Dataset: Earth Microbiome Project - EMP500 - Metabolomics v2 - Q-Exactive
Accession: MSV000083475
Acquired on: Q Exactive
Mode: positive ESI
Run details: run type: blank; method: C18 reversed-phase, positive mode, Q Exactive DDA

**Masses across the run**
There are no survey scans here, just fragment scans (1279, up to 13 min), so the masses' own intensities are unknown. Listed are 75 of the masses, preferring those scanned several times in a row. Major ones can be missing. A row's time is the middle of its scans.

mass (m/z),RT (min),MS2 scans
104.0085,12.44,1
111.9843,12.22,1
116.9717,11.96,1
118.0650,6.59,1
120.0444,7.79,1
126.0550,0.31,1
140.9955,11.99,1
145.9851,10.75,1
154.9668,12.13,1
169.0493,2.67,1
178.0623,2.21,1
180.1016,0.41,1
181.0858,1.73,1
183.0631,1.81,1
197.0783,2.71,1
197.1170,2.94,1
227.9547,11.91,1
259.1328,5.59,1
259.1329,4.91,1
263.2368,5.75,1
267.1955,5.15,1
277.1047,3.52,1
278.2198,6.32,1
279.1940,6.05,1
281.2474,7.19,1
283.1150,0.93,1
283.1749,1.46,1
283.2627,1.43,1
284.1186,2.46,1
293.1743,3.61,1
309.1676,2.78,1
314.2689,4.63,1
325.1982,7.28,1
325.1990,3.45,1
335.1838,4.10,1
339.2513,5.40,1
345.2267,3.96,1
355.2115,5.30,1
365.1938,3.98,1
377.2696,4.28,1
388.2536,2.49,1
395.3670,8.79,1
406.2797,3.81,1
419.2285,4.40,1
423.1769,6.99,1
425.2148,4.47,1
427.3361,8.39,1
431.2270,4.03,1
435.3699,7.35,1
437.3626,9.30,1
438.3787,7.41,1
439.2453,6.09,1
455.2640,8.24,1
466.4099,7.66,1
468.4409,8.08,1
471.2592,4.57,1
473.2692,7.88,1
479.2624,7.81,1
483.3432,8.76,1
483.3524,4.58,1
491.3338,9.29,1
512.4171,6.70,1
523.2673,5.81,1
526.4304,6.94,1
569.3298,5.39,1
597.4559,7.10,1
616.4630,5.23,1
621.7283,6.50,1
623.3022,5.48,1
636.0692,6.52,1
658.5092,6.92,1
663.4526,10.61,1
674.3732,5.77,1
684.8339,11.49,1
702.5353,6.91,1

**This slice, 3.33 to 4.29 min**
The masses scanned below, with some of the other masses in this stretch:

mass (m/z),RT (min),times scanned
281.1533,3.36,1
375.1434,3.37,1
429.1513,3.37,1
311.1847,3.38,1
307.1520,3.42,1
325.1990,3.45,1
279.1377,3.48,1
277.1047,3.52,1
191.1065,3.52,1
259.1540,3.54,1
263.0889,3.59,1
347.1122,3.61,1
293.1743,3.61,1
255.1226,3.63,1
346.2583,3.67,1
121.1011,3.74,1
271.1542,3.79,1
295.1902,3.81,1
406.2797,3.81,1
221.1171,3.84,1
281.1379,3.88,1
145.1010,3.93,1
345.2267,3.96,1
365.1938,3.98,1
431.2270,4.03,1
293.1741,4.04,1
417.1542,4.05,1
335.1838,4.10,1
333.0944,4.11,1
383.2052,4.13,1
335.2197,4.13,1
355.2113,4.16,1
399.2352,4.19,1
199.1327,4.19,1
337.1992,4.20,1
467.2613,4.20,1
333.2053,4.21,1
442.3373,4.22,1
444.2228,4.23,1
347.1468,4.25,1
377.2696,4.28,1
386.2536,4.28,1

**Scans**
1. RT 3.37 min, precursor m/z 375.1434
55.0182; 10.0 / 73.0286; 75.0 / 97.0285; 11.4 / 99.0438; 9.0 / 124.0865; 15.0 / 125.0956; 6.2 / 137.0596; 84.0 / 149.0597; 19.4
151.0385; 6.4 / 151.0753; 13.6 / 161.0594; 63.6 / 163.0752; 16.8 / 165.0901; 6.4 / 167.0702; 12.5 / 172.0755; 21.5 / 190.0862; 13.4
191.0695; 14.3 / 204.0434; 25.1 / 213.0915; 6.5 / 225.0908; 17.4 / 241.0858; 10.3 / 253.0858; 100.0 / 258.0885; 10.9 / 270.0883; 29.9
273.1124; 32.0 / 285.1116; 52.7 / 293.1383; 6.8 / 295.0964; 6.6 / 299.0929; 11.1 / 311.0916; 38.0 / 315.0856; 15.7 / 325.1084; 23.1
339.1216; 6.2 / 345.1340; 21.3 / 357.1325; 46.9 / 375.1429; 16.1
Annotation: Tentatively COc1cc(C2Oc3c(OC)cc(C(=O)CCO)cc3C2CO)ccc1O or a related isomer (C20H22O7, [M+H]+).
Possible structures for C20H22O7 [M+H]+ (probability): COc1cc(C2Oc3c(OC)cc(C(=O)CCO)cc3C2CO)ccc1O, p=0.36 | none of these, p=0.64
Fragment ions: 55.0182 C3H3O+ | 73.0286 C3H5O2+ | 97.0285 C5H5O2+ | 99.0438 C5H7O2+ | 125.0956 C8H13O+ | 137.0596 C8H9O2+ | 149.0597 C9H9O2+ | 151.0385 C8H7O3+ | 151.0753 C9H11O2+ | 161.0594 C10H9O2+ | 163.0752 C10H11O2+ | 165.0901 C10H13O2+ | 167.0702 C9H11O3+ | 191.0695 C11H11O3+ (C9H12O4 lost) | 213.0915 C14H13O2+ (C6H10O5 lost) | 225.0908 C15H13O2+ (C5H10O5 lost) | 241.0858 C15H13O3+ (C5H10O4 lost) | 253.0858 C16H13O3+ (C4H10O4 lost) | 258.0885 C15H14O4+• | 270.0883 C16H14O4+• | 273.1124 C16H17O4+ (C4H6O3 lost) | 285.1116 C17H17O4+ (C3H6O3 lost) | 293.1383 C16H21O5+ (C4H2O2 lost) | 295.0964 C18H15O4+ | 311.0916 C18H15O5+ | 315.0856 C17H15O6+ (C3H8O lost) | 339.1216 C20H19O5+ (2 H2O lost) | 345.1340 C19H21O6+ (CH2O lost) | 357.1325 C20H21O6+ (H2O lost) | 375.1429 precursor

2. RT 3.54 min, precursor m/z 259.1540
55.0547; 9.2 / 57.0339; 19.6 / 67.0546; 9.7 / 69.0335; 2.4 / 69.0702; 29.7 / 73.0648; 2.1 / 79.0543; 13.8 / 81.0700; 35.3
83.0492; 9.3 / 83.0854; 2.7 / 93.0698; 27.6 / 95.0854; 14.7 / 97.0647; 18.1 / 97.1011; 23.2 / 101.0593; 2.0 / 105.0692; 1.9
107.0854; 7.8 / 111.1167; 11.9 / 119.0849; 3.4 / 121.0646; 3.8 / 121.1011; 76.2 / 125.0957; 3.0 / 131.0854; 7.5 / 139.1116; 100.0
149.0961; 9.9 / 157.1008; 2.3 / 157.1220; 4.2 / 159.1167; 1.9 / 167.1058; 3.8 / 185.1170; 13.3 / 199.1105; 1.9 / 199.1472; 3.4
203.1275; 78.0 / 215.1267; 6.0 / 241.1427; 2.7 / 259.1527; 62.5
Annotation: Tentative composition C13H23O5+.
Possible structures for C13H22O5 [M+H]+ (probability): 10-(oxiran-2-ylmethoxy)-10-oxodecanoic acid, O=C(O)CCCCCCCCC(=O)OCC1CO1, p=0.25 | none of these, p=0.75
Fragment ions: 55.0547 C4H7+ | 57.0339 C3H5O+ | 67.0546 C5H7+ (C8H16O5 lost) | 69.0702 C5H9+ (C8H14O5 lost) | 79.0543 C6H7+ (C7H16O5 lost) | 81.0700 C6H9+ (C7H14O5 lost) | 83.0492 C5H7O+ (C8H16O4 lost) | 93.0698 C7H9+ (C6H14O5 lost) | 95.0854 C7H11+ (C6H12O5 lost) | 97.0647 C6H9O+ (C7H14O4 lost) | 97.1011 C7H13+ (C6H10O5 lost) | 107.0854 C8H11+ (C5H12O5 lost) | 111.1167 C8H15+ (C5H8O5 lost) | 121.1011 C9H13+ (C4H10O5 lost) | 131.0854 C10H11+ | 139.1116 C9H15O+ (C4H8O4 lost) | 149.0961 C10H13O+ | 157.1220 C9H17O2+ (C4H6O3 lost) | 185.1170 C10H17O3+ (C3H6O2 lost) | 203.1275 C10H19O4+ (C3H4O lost) | 215.1267 C11H19O4+ (C2H4O lost) | 259.1527 precursor

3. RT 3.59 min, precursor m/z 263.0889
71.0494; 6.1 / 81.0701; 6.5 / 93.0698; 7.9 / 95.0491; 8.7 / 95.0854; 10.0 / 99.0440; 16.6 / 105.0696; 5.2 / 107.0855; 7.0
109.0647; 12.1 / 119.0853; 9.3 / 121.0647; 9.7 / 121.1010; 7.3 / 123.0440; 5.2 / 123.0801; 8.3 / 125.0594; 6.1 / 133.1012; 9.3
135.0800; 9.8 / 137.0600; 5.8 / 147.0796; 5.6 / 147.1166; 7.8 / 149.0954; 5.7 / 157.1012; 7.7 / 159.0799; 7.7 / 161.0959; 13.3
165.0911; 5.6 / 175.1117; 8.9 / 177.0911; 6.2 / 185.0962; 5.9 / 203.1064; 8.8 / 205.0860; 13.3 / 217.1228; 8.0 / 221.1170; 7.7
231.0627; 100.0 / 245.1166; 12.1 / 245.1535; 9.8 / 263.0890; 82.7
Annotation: C12H16NaO5+; most likely C12H16O5 as [M+Na]+. No structure assigned.
Fragment ions: 71.0494 C4H7O+ (C8H9NaO4 lost) | 81.0701 C6H9+ (C6H7NaO5 lost) | 93.0698 C7H9+ (C5H7NaO5 lost) | 95.0491 C6H7O+ (C6H9NaO4 lost) | 95.0854 C7H11+ (C5H5NaO5 lost) | 99.0440 C5H7O2+ (C7H9NaO3 lost) | 105.0696 C8H9+ (C4H7NaO5 lost) | 107.0855 C8H11+ (C4H5NaO5 lost) | 109.0647 C7H9O+ (C5H7NaO4 lost) | 119.0853 C9H11+ (C3H5NaO5 lost) | 121.0647 C8H9O+ (C4H7NaO4 lost) | 121.1010 C9H13+ (C3H3NaO5 lost) | 123.0440 C7H7O2+ (C5H9NaO3 lost) | 123.0801 C8H11O+ (C4H5NaO4 lost) | 125.0594 C7H9O2+ (C5H7NaO3 lost) | 133.1012 C10H13+ (C2H3NaO5 lost) | 135.0800 C9H11O+ (C3H5NaO4 lost) | 137.0600 C8H9O2+ (C4H7NaO3 lost) | 147.0796 C10H11O+ (C2H5NaO4 lost) | 149.0954 C10H13O+ (C2H3NaO4 lost) | 159.0799 C11H11O+ | 161.0959 C11H13O+ (CH3NaO4 lost) | 165.0911 C10H13O2+ (C2H3NaO3 lost) | 177.0911 C11H13O2+ (CH3NaO3 lost) | 205.0860 C12H13O3+ | 231.0627 C11H12NaO4+ (CH4O lost) | 263.0890 precursor

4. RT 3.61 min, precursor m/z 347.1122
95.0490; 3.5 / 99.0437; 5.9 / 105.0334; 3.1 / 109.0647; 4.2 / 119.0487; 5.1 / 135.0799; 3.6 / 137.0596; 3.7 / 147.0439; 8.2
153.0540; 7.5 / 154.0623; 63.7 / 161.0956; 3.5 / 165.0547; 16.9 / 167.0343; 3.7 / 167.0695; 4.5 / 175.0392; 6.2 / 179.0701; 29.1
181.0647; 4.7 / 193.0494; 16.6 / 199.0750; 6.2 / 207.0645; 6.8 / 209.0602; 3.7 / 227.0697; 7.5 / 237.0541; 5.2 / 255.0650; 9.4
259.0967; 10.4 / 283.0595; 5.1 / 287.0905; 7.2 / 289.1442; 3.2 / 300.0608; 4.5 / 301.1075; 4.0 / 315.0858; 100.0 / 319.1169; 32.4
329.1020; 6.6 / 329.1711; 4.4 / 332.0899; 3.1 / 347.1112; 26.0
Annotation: C18H19O7+; most likely C18H18O7 as [M+H]+. No structure assigned.
Fragment ions: 99.0437 C5H7O2+ | 109.0647 C7H9O+ | 119.0487 C8H7O+ | 147.0439 C9H7O2+ | 153.0540 C8H9O3+ (C10H10O4 lost) | 154.0623 C8H10O3+• | 165.0547 C9H9O3+ (C9H10O4 lost) | 167.0695 C9H11O3+ (C9H8O4 lost) | 175.0392 C10H7O3+ (C8H12O4 lost) | 179.0701 C10H11O3+ (C8H8O4 lost) | 181.0647 C13H9O+ (C5H10O6 lost) | 193.0494 C10H9O4+ (C8H10O3 lost) | 199.0750 C13H11O2+ (C5H8O5 lost) | 207.0645 C11H11O4+ (C7H8O3 lost) | 227.0697 C14H11O3+ (C4H8O4 lost) | 237.0541 C15H9O3+ | 255.0650 C15H11O4+ (C3H8O3 lost) | 259.0967 C15H15O4+ (C3H4O3 lost) | 283.0595 C16H11O5+ | 287.0905 C16H15O5+ (C2H4O2 lost) | 315.0858 C17H15O6+ (CH4O lost) | 319.1169 C17H19O6+ (CO lost) | 329.1020 C18H17O6+ (H2O lost) | 347.1112 precursor

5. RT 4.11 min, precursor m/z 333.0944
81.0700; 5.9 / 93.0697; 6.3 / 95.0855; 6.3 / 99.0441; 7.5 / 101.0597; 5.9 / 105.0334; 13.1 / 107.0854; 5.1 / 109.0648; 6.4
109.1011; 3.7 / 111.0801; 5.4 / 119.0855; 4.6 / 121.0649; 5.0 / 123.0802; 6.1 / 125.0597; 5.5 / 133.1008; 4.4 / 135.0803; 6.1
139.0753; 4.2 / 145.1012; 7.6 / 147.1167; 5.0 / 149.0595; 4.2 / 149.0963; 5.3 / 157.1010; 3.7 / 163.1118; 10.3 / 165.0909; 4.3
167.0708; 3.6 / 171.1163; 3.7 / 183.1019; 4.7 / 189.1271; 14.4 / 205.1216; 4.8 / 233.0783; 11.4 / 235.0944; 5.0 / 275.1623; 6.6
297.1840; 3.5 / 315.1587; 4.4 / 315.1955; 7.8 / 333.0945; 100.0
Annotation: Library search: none. Ranked ion formulas (unconfirmed): C15H18NaO7+, score 0.26. By mass alone: 171.1163 C13H15+, 167.0708 C9H11O3+, 163.1118 C11H15O+, 149.0963 C10H13O+, 147.1167 C11H15+, 145.1012 C11H13+, 135.0803 C9H11O+, 133.1008 C10H13+, 125.0597 C7H9O2+, 123.0802 C8H11O+, 121.0649 C8H9O+, 119.0855 C9H11+, 111.0801 C7H11O+, 109.1011 C8H13+, 109.0648 C7H9O+, 107.0854 C8H11+, 101.0597 C5H9O2+, 99.0441 C5H7O2+, 95.0855 C7H11+, 93.0697 C7H9+, 81.0700 C6H9+.

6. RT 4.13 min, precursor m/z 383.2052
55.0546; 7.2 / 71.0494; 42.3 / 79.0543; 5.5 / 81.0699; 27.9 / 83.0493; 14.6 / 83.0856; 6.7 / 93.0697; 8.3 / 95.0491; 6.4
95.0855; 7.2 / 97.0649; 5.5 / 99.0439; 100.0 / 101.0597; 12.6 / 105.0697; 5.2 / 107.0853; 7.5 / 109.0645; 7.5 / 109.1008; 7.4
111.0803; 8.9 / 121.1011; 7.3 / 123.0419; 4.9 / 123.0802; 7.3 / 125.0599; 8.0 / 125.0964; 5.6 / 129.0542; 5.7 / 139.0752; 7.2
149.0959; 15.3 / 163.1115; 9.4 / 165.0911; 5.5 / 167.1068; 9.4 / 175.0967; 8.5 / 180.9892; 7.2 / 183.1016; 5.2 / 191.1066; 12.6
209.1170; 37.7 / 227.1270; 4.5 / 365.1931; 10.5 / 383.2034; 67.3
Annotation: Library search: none. Ranked ion formulas (unconfirmed): C20H31O7+, score 0.80. If C20H31O7+: fragments: 227.1270 C12H19O4+, 209.1170 C12H17O3+, 191.1066 C12H15O2+, 183.1016 C10H15O3+, 175.0967 C8H15O4+, 167.1068 C10H15O2+, 165.0911 C10H13O2+, 163.1115 C11H15O+, 149.0959 C10H13O+, 139.0752 C8H11O2+, 129.0542 C6H9O3+, 125.0964 C8H13O+, 125.0599 C7H9O2+, 123.0802 C8H11O+, 121.1011 C9H13+, 111.0803 C7H11O+, 109.1008 C8H13+, 109.0645 C7H9O+, 107.0853 C8H11+, 105.0697 C8H9+, 101.0597 C5H9O2+, 99.0439 C5H7O2+, 97.0649 C6H9O+, 95.0855 C7H11+, 95.0491 C6H7O+, 93.0697 C7H9+, 83.0856 C6H11+, 83.0493 C5H7O+, 81.0699 C6H9+, 79.0543 C6H7+, 71.0494 C4H7O+, 55.0546 C4H7+.

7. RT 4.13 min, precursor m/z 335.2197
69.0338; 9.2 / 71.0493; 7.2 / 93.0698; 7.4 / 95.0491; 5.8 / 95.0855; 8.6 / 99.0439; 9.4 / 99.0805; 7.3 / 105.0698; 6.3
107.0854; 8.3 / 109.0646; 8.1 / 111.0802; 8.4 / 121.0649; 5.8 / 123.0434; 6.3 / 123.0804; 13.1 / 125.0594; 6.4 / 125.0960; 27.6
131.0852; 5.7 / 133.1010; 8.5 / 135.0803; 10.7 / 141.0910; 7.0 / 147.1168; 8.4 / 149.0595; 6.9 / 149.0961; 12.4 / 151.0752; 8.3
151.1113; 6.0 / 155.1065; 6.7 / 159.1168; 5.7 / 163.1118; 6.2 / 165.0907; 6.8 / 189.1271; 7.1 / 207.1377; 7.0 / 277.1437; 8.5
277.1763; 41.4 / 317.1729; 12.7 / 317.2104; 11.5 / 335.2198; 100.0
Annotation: Tentative composition C18H32NaO4+. This ion alone may not settle the call.
Fragment ions: 69.0338 C4H5O+ | 71.0493 C4H7O+ | 93.0698 C7H9+ | 95.0491 C6H7O+ | 95.0855 C7H11+ | 99.0439 C5H7O2+ | 99.0805 C6H11O+ | 105.0698 C8H9+ | 107.0854 C8H11+ | 109.0646 C7H9O+ | 111.0802 C7H11O+ | 121.0649 C8H9O+ | 123.0434 C7H7O2+ | 123.0804 C8H11O+ | 125.0594 C7H9O2+ | 125.0960 C8H13O+ | 131.0852 C10H11+ | 133.1010 C10H13+ | 135.0803 C9H11O+ | 141.0910 C8H13O2+ (C10H19NaO2 lost) | 147.1168 C11H15+ | 149.0595 C9H9O2+ | 149.0961 C10H13O+ | 151.0752 C9H11O2+ | 151.1113 C10H15O+ (C8H17NaO3 lost) | 155.1065 C9H15O2+ (C9H17NaO2 lost) | 159.1168 C12H15+ | 163.1118 C11H15O+ | 165.0907 C10H13O2+ | 207.1377 C13H19O2+ | 277.1763 C15H26NaO3+ (C3H6O lost) | 335.2198 precursor

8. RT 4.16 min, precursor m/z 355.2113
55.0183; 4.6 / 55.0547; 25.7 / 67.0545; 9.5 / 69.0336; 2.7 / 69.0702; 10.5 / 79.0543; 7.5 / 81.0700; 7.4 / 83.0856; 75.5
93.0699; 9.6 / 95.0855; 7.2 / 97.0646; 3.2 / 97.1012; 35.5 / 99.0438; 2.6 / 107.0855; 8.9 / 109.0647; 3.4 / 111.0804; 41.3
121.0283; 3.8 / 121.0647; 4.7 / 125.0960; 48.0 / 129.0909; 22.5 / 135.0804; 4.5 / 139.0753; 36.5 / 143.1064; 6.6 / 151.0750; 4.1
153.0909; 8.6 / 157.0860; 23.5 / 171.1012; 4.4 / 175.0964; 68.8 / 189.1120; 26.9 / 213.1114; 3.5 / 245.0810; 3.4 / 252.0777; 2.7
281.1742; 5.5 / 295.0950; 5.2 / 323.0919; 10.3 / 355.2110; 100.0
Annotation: Tentative composition C19H31O6+.
Fragment ions: 55.0183 C3H3O+ | 55.0547 C4H7+ | 67.0545 C5H7+ | 69.0702 C5H9+ | 79.0543 C6H7+ | 81.0700 C6H9+ | 83.0856 C6H11+ | 93.0699 C7H9+ | 95.0855 C7H11+ | 97.0646 C6H9O+ | 97.1012 C7H13+ | 107.0855 C8H11+ | 109.0647 C7H9O+ | 111.0804 C7H11O+ | 121.0283 C7H5O2+ | 121.0647 C8H9O+ | 125.0960 C8H13O+ | 129.0909 C7H13O2+ | 135.0804 C9H11O+ | 139.0753 C8H11O2+ | 143.1064 C8H15O2+ | 151.0750 C9H11O2+ | 153.0909 C9H13O2+ | 157.0860 C8H13O3+ (C11H18O3 lost) | 171.1012 C9H15O3+ (C10H16O3 lost) | 175.0964 C8H15O4+ (C11H16O2 lost) | 189.1120 C9H17O4+ (C10H14O2 lost) | 213.1114 C11H17O4+ (C8H14O2 lost) | 281.1742 C16H25O4+ (C3H6O2 lost) | 355.2110 precursor

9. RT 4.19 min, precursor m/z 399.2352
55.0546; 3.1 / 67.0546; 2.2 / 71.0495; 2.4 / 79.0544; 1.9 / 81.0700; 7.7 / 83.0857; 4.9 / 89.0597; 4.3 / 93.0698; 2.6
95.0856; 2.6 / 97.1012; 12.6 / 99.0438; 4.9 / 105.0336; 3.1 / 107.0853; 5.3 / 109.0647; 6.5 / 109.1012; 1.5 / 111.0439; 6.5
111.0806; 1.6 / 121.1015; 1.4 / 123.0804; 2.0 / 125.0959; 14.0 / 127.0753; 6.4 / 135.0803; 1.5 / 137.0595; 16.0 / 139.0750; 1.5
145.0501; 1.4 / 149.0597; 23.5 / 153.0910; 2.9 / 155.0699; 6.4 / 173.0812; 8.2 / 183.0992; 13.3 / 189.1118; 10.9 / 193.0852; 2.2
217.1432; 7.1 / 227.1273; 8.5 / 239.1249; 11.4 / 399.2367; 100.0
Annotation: Tentative composition C19H36NaO7+.
Fragment ions: 55.0546 C4H7+ | 67.0546 C5H7+ | 71.0495 C4H7O+ | 79.0544 C6H7+ | 81.0700 C6H9+ | 83.0857 C6H11+ | 89.0597 C4H9O2+ | 93.0698 C7H9+ | 95.0856 C7H11+ | 97.1012 C7H13+ | 99.0438 C5H7O2+ | 105.0336 C7H5O+ | 107.0853 C8H11+ | 109.0647 C7H9O+ | 109.1012 C8H13+ | 111.0439 C6H7O2+ | 111.0806 C7H11O+ | 121.1015 C9H13+ | 123.0804 C8H11O+ | 125.0959 C8H13O+ | 127.0753 C7H11O2+ | 135.0803 C9H11O+ | 137.0595 C8H9O2+ | 139.0750 C8H11O2+ | 145.0501 C6H9O4+ | 149.0597 C9H9O2+ | 153.0910 C9H13O2+ | 155.0699 C8H11O3+ | 173.0812 C8H13O4+ | 183.0992 C8H16NaO3+ | 189.1118 C9H17O4+ | 193.0852 C11H13O3+ | 217.1432 C11H21O4+ (C8H15NaO3 lost) | 227.1273 C12H19O4+ | 239.1249 C11H20NaO4+ (C8H16O3 lost) | 399.2367 precursor

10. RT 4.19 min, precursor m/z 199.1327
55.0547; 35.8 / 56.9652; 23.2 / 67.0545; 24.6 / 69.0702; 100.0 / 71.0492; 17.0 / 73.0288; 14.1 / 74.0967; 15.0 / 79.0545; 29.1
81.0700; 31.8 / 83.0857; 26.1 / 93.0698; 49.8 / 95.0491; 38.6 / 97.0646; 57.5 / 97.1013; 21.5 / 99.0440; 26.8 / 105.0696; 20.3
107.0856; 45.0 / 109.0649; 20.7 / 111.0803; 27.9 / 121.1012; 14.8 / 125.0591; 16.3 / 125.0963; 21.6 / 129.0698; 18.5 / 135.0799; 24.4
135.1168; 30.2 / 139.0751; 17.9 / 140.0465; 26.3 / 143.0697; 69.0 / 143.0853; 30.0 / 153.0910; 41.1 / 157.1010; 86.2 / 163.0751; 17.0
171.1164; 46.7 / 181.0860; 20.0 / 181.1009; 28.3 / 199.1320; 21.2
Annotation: C11H19O3+; most likely C11H18O3 as [M+H]+. No structure assigned.
Fragment ions: 55.0547 C4H7+ (C7H12O3 lost) | 67.0545 C5H7+ (C6H12O3 lost) | 69.0702 C5H9+ (C6H10O3 lost) | 71.0492 C4H7O+ (C7H12O2 lost) | 73.0288 C3H5O2+ (C8H14O lost) | 79.0545 C6H7+ (C5H12O3 lost) | 81.0700 C6H9+ (C5H10O3 lost) | 83.0857 C6H11+ (C5H8O3 lost) | 93.0698 C7H9+ (C4H10O3 lost) | 95.0491 C6H7O+ (C5H12O2 lost) | 97.0646 C6H9O+ (C5H10O2 lost) | 97.1013 C7H13+ (C4H6O3 lost) | 99.0440 C5H7O2+ (C6H12O lost) | 105.0696 C8H9+ | 107.0856 C8H11+ (C3H8O3 lost) | 109.0649 C7H9O+ (C4H10O2 lost) | 111.0803 C7H11O+ (C4H8O2 lost) | 121.1012 C9H13+ (C2H6O3 lost) | 125.0591 C7H9O2+ (C4H10O lost) | 125.0963 C8H13O+ (C3H6O2 lost) | 129.0698 C10H9+ | 135.0799 C9H11O+ | 135.1168 C10H15+ (CH2O2 + H2O lost) | 139.0751 C8H11O2+ (C3H8O lost) | 143.0697 C7H11O3+ (C4H8 lost) | 153.0910 C9H13O2+ (C2H6O lost) | 199.1320 precursor

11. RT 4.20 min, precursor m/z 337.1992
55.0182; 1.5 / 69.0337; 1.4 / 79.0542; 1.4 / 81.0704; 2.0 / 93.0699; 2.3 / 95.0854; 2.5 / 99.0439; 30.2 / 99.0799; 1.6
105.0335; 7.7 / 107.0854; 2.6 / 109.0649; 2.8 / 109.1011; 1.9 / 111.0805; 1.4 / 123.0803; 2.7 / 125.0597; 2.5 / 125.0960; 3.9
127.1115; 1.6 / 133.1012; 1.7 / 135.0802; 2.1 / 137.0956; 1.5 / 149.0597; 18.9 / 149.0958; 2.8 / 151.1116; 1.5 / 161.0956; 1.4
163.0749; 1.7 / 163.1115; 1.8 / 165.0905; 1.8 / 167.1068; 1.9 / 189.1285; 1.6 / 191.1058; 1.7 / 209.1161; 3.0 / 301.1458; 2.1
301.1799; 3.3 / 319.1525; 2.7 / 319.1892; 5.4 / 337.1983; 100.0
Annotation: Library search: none. No formula scored well. Losses from the precursor: H2O to 319.1892. By mass alone: 167.1068 C10H15O2+, 163.1115 C11H15O+, 151.1116 C10H15O+, 149.0958 C10H13O+, 137.0956 C9H13O+, 135.0802 C9H11O+, 133.1012 C10H13+, 127.1115 C8H15O+, 125.0960 C8H13O+, 125.0597 C7H9O2+, 123.0803 C8H11O+, 109.1011 C8H13+, 109.0649 C7H9O+, 107.0854 C8H11+, 99.0439 C5H7O2+, 95.0854 C7H11+, 93.0699 C7H9+, 81.0704 C6H9+.

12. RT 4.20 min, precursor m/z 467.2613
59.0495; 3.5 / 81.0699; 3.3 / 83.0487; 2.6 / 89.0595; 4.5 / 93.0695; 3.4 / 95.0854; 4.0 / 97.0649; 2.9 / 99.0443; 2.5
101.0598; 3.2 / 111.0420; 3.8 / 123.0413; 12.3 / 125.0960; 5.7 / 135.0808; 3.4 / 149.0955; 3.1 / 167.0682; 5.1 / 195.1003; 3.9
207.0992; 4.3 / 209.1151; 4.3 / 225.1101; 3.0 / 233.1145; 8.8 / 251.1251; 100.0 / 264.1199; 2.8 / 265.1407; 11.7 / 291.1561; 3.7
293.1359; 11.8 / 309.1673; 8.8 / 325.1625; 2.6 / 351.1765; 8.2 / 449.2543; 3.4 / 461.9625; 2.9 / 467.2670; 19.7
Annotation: Tentative composition C23H40NaO8+.
Fragment ions: 89.0595 C4H9O2+ | 123.0413 C5H8NaO2+ | 125.0960 C8H13O+ | 167.0682 C7H12NaO3+ | 207.0992 C10H16NaO3+ | 209.1151 C10H18NaO3+ | 233.1145 C12H18NaO3+ | 251.1251 C12H20NaO4+ | 265.1407 C13H22NaO4+ | 293.1359 C14H22NaO5+ (C9H18O3 lost) | 309.1673 C15H26NaO5+ (C8H14O3 lost) | 351.1765 C17H28NaO6+ (C6H12O2 lost)

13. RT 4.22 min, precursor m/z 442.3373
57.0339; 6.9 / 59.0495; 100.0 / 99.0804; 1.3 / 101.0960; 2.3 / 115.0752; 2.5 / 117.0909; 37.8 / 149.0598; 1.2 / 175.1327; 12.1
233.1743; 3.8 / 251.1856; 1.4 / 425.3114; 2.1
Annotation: [M+NH4]+ of C21H44O8, probably PPG (7), CC(O)COC(C)COC(C)COC(C)COC(C)COC(C)COC(C)CO. Likely class: Organooxygen compounds.
Possible structures for C21H44O8 [M+NH4]+ (probability): PPG (7), CC(O)COC(C)COC(C)COC(C)COC(C)COC(C)COC(C)CO, p=0.86 | CC(O)COCC(C)OCC(C)OCC(C)OCC(C)OCC(C)OCC(C)O, p=0.03 | none of these, p=0.11
Fragment ions: 57.0339 C3H5O+ | 59.0495 C3H7O+ | 117.0909 C6H13O2+ | 175.1327 C9H19O3+

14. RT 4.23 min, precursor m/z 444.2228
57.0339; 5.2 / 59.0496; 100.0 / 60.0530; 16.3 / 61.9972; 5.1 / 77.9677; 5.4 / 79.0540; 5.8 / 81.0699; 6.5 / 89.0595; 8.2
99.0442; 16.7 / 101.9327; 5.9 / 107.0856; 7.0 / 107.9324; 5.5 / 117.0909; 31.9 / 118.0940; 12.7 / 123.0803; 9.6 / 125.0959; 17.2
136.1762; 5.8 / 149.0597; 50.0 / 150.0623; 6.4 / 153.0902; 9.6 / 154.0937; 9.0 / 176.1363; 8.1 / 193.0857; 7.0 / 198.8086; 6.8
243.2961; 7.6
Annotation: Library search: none. No formula scored well. By mass alone: 125.0959 C8H13O+, 123.0803 C8H11O+, 117.0909 C6H13O2+, 107.0856 C8H11+, 99.0442 C5H7O2+, 89.0595 C4H9O2+, 81.0699 C6H9+, 79.0540 C6H7+, 59.0496 C3H7O+, 57.0339 C3H5O+.

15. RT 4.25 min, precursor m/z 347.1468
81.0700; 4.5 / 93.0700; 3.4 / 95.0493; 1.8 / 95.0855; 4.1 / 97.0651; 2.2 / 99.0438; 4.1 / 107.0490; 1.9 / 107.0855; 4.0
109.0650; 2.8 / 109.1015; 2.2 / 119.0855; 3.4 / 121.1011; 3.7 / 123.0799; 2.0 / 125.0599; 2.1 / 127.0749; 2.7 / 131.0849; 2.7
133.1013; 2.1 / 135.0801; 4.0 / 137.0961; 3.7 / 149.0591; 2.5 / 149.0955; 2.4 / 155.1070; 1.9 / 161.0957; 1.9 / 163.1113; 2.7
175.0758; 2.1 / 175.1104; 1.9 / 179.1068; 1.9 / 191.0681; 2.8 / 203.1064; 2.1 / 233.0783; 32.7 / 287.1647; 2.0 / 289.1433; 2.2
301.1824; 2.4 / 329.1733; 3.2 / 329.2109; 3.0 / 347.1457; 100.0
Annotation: Tentative composition C17H24NaO6+.
Fragment ions: 81.0700 C6H9+ | 93.0700 C7H9+ | 95.0493 C6H7O+ | 95.0855 C7H11+ | 97.0651 C6H9O+ | 99.0438 C5H7O2+ | 107.0490 C7H7O+ | 107.0855 C8H11+ | 109.0650 C7H9O+ | 109.1015 C8H13+ | 119.0855 C9H11+ | 121.1011 C9H13+ | 123.0799 C8H11O+ | 125.0599 C7H9O2+ | 127.0749 C7H11O2+ | 131.0849 C10H11+ | 133.1013 C10H13+ | 135.0801 C9H11O+ | 137.0961 C9H13O+ | 149.0591 C9H9O2+ (C8H15NaO4 lost) | 149.0955 C10H13O+ (C7H11NaO5 lost) | 155.1070 C9H15O2+ (C8H9NaO4 lost) | 161.0957 C11H13O+ (C6H11NaO5 lost) | 163.1113 C11H15O+ (C6H9NaO5 lost) | 175.0758 C11H11O2+ (C6H13NaO4 lost) | 179.1068 C11H15O2+ (C6H9NaO4 lost) | 191.0681 C9H12NaO3+ (C8H12O3 lost) | 203.1064 C13H15O2+ (C4H9NaO4 lost) | 233.0783 C11H14NaO4+ (C6H10O2 lost) | 289.1433 C17H21O4+ | 347.1457 precursor

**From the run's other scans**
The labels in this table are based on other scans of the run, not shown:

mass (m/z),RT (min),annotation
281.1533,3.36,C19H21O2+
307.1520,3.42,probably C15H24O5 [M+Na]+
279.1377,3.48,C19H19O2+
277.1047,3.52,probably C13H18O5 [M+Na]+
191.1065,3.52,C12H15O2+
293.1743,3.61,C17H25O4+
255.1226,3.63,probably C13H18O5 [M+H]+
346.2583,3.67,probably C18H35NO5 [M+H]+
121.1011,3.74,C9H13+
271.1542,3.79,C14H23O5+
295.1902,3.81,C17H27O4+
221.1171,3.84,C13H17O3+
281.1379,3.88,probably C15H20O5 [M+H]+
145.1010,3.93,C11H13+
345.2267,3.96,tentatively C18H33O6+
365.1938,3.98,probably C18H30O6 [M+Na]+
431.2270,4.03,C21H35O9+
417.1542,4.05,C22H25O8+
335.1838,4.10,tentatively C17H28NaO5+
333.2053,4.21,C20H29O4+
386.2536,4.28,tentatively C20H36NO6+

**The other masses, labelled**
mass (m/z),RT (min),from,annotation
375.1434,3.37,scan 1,"tentatively COc1cc(C2Oc3c(OC)cc(C(=O)CCO)cc3C2CO)ccc1O or an isomer, C20H22O7 [M+H]+"
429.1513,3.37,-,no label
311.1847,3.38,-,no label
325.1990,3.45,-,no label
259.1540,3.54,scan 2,tentatively C13H23O5+
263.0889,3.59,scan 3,probably C12H16O5 [M+Na]+
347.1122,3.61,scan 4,probably C18H18O7 [M+H]+
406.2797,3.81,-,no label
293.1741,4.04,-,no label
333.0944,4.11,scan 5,no label
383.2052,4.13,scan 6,no label
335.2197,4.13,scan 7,tentatively C18H32NaO4+
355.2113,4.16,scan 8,tentatively C19H31O6+
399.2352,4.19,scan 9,tentatively C19H36NaO7+
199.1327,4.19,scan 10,probably C11H18O3 [M+H]+
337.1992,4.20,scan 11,no label
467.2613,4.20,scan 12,tentatively C23H40NaO8+
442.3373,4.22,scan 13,"likely PPG (7), C21H44O8 [M+NH4]+, usually a lab contaminant"
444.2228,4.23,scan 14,no label
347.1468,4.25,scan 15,tentatively C17H24NaO6+
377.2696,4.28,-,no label